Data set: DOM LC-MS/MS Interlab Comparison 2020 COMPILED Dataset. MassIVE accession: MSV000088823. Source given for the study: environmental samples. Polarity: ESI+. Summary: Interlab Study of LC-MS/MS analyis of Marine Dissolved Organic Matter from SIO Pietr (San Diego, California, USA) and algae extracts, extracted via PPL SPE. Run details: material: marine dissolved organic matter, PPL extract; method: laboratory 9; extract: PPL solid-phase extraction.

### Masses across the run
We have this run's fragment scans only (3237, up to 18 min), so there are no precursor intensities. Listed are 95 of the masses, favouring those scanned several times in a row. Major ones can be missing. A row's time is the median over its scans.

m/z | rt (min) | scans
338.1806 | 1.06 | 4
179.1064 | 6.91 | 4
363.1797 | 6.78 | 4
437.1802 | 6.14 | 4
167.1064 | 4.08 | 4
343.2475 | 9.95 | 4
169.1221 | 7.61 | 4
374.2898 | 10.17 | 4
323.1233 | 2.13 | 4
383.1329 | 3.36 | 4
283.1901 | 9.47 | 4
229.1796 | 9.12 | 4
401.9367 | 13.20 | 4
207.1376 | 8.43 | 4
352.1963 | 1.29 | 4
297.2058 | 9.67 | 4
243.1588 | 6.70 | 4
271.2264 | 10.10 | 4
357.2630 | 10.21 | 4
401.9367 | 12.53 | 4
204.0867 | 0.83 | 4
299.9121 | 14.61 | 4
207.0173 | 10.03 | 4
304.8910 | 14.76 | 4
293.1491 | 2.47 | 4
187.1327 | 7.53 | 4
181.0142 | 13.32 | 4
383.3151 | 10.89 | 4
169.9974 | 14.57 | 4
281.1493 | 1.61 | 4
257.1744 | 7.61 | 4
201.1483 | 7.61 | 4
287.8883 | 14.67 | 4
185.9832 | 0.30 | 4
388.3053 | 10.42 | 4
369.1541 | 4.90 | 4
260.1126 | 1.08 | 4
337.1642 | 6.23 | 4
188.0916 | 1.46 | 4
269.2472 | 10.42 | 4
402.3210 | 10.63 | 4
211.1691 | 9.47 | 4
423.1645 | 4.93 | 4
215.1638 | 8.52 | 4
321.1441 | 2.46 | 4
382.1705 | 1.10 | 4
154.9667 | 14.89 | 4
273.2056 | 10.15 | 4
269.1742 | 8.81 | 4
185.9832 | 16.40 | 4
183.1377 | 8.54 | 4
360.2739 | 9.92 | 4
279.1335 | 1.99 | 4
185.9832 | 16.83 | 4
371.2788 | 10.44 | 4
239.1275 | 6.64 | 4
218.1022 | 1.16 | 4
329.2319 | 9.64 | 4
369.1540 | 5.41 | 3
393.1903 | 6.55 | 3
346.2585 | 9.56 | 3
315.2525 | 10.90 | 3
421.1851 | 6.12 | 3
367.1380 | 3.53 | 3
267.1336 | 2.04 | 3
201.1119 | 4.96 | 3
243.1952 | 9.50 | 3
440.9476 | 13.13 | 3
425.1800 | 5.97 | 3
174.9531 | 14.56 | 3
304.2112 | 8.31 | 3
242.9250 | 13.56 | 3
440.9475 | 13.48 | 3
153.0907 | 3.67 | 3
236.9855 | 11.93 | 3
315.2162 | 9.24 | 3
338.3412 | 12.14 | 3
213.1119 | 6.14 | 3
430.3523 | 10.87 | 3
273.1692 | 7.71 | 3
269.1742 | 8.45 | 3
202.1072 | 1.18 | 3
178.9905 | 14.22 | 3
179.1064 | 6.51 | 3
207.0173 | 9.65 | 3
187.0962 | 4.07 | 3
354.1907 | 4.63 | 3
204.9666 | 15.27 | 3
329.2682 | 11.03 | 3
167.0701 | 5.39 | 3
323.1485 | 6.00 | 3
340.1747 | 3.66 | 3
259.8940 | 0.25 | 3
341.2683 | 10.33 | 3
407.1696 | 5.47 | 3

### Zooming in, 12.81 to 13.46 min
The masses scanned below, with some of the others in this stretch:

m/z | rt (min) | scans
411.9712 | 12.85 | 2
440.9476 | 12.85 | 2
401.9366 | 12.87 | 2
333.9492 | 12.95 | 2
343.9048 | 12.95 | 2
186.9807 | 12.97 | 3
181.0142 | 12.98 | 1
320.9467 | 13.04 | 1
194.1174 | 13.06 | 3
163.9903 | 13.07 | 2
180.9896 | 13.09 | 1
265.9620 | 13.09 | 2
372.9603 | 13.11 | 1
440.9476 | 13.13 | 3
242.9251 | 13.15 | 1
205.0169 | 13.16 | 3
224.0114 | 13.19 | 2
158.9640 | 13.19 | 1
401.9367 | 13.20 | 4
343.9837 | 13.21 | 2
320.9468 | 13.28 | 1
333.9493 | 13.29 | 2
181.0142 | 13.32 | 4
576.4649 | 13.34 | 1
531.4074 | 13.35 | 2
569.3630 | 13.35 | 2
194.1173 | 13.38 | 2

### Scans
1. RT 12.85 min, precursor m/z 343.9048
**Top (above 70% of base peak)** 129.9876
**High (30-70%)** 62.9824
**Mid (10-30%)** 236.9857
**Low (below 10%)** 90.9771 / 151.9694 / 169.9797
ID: Reads as inorganic or metal-containing ion. (p = 0.80)

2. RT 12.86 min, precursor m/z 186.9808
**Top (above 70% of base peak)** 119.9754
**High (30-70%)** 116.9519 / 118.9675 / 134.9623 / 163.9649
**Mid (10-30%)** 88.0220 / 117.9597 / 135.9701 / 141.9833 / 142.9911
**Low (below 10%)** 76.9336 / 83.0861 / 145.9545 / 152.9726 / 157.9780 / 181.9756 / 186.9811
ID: Reads as inorganic or metal-containing ion. (p = 0.80)

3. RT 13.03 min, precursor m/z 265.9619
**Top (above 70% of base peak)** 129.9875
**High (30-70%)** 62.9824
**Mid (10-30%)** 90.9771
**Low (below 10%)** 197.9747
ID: Reads as inorganic or metal-containing ion. (p = 0.80)

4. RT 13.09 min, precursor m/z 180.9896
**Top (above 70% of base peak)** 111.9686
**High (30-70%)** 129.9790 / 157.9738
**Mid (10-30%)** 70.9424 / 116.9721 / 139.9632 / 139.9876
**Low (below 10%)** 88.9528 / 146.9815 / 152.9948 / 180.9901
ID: Reads as inorganic or metal-containing ion. (p = 0.80)

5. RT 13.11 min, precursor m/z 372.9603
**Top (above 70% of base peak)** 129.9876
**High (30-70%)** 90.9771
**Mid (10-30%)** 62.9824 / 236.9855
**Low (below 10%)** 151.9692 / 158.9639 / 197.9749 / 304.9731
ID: Reads as inorganic or metal-containing ion. (p = 0.80)

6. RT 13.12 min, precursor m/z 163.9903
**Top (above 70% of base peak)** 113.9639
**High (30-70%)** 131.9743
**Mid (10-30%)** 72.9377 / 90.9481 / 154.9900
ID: Reads as inorganic or metal-containing ion. (p = 0.80)

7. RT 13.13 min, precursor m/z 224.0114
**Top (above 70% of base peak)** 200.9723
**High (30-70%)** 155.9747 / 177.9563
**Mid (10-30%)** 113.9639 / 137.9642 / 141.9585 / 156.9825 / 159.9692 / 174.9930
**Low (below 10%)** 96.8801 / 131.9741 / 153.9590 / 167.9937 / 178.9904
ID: Reads as inorganic or metal-containing ion. (p = 0.80)

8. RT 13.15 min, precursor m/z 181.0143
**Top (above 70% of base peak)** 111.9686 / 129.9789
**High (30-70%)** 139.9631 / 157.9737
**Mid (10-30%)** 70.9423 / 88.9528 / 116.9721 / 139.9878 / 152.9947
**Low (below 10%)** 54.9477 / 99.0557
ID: Reads as inorganic or metal-containing ion. (p = 0.80)

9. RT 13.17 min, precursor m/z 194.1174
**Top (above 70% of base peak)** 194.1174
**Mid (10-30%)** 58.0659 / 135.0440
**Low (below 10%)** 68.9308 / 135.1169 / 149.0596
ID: Ion formula C11H16NO2+; adduct and structure open. (p = 1.00).
Peak formulas, by exact mass: 194.1174: precursor | 149.0596: C9H9O2+ | 135.1169: C10H15+ | 135.0440: C8H7O2+ | 58.0659: C3H8N+

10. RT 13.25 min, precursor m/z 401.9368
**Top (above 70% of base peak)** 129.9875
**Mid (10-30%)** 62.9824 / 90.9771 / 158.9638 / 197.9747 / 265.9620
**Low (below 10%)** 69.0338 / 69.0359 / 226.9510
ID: Reads as inorganic or metal-containing ion. (p = 0.80)

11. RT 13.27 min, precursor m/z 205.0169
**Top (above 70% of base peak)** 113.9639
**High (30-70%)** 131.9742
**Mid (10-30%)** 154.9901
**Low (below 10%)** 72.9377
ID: Reads as inorganic or metal-containing ion. (p = 0.80)

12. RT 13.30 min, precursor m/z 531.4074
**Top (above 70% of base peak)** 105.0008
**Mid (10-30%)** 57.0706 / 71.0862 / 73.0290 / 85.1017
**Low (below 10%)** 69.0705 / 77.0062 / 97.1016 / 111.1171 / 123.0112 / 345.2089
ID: [M+H]+ of C30H58O5S; probably CCCCCCCCCCCCOC(=O)CCSCCC(=O)OCCCCCCC(O)CCCCC or a near isomer. (p = 0.87).
Peak formulas, by exact mass: 123.0112: C3H7O3S+ | 111.1171: C8H15+ | 105.0008: C3H5O2S+ | 97.1016: C7H13+ | 85.1017: C6H13+ | 77.0062: C2H5OS+ | 73.0290: C3H5O2+ | 71.0862: C5H11+ | 69.0705: C5H9+ | 57.0706: C4H9+

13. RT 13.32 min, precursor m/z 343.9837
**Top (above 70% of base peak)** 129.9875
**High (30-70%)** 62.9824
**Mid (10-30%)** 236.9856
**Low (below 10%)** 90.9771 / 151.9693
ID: Reads as inorganic or metal-containing ion. (p = 0.80)

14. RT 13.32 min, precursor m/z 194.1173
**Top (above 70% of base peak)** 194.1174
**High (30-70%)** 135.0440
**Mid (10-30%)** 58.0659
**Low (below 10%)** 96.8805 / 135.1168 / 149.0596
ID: Ion formula C11H16NO2+; adduct and structure open. (p = 1.00).
Peak formulas, by exact mass: 194.1174: precursor | 149.0596: C9H9O2+ | 135.1168: C10H15+ | 135.0440: C8H7O2+ | 58.0659: C3H8N+

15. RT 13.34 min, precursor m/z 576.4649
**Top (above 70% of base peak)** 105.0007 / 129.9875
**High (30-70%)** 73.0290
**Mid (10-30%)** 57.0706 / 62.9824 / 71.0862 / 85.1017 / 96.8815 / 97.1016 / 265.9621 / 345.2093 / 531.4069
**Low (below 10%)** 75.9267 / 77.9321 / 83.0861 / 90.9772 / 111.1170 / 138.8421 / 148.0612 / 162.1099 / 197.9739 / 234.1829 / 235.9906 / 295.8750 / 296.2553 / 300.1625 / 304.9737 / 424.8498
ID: Ion formula probably C32H66NO5S+. The call may need more than this one scan. (p = 0.78).
Peak formulas, by exact mass: 300.1625: C15H26NO3S+ | 111.1170: C8H15+ | 105.0007: C3H5O2S+ | 97.1016: C7H13+ | 85.1017: C6H13+ | 83.0861: C6H11+ | 73.0290: C3H5O2+ | 71.0862: C5H11+ | 57.0706: C4H9+

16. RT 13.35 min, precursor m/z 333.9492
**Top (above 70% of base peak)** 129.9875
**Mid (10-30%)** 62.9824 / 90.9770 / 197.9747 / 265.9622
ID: Reads as inorganic or metal-containing ion. (p = 0.80)

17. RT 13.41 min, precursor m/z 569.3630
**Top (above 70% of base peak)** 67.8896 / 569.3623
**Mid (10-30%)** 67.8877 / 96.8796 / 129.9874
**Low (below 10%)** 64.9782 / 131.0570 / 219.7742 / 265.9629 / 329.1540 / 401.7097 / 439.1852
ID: Elutes with scan 12, and the two masses fit one molecule, C30H58O5S, as [M+H]+ there and [M+K]+ here. So this ion is probably C30H58KO5S+.

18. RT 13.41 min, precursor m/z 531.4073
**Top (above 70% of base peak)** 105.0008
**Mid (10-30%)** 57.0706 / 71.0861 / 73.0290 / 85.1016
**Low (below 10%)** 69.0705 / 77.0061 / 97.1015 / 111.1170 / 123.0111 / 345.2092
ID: Level 3: C30H58O5S | [M+H]+ | CCCCCCCCCCCCOC(=O)CCSCCC(=O)OCCCCCCC(O)CCCCC or isomer Chain, branch and double-bond positions are not determined.
Peak formulas, by exact mass: 345.2092: C18H33O4S+ | 123.0111: C3H7O3S+ | 111.1170: C8H15+ | 105.0008: C3H5O2S+ | 97.1015: C7H13+ | 85.1016: C6H13+ | 77.0061: C2H5OS+ | 73.0290: C3H5O2+ | 71.0861: C5H11+

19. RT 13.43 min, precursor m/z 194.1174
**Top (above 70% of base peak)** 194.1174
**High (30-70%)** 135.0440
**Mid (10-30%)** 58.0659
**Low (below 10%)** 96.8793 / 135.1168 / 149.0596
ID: Ion formula C11H16NO2+; adduct and structure open. (p = 1.00).
Peak formulas, by exact mass: 194.1174: precursor | 149.0596: C9H9O2+ | 135.1168: C10H15+ | 135.0440: C8H7O2+ | 58.0659: C3H8N+

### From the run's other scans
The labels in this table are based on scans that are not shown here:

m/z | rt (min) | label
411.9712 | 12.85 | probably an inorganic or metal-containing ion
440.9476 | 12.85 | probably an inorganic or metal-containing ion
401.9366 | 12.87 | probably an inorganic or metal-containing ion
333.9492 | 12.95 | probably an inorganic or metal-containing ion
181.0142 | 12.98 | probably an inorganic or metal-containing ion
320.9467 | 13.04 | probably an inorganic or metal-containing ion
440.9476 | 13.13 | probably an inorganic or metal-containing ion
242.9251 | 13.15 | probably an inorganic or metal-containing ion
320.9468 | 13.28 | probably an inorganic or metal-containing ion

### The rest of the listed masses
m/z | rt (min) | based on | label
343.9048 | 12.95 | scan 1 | probably an inorganic or metal-containing ion
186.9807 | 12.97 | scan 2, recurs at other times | probably an inorganic or metal-containing ion (perhaps background, or a peak's tail)
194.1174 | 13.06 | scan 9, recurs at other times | C11H16NO2+ (perhaps background, or a peak's tail)
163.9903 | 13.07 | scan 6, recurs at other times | probably an inorganic or metal-containing ion (perhaps background, or a peak's tail)
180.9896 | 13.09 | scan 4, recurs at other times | probably an inorganic or metal-containing ion (perhaps background, or a peak's tail)
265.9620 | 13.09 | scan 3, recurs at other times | probably an inorganic or metal-containing ion (perhaps background, or a peak's tail)
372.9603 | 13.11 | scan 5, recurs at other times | probably an inorganic or metal-containing ion (perhaps background, or a peak's tail)
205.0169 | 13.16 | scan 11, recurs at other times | probably an inorganic or metal-containing ion (perhaps background, or a peak's tail)
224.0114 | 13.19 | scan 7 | probably an inorganic or metal-containing ion
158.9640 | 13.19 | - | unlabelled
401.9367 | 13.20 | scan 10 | probably an inorganic or metal-containing ion
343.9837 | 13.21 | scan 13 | probably an inorganic or metal-containing ion
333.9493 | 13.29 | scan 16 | probably an inorganic or metal-containing ion
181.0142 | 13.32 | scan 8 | probably an inorganic or metal-containing ion
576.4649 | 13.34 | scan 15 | tentatively C32H66NO5S+
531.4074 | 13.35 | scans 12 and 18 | likely CCCCCCCCCCCCOC(=O)CCSCCC(=O)OCCCCCCC(O)CCCCC or an isomer, C30H58O5S [M+H]+, usually a lab contaminant
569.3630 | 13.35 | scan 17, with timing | probably [M+K]+ of the molecule that gives 531.4074 (likely CCCCCCCCCCCCOC(=O)CCSCCC(=O)OCCCCCCC(O)CCCCC or an isomer), usually a lab contaminant
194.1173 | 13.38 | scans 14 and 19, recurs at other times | C11H16NO2+ (perhaps background, or a peak's tail)

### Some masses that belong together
- At 13.35 min, 2 masses probably come from one molecule, likely CCCCCCCCCCCCOC(=O)CCSCCC(=O)OCCCCCCC(O)CCCCC or an isomer (C30H58O5S), usually a lab contaminant: 531.4074 [M+H]+ and 569.3630 [M+K]+.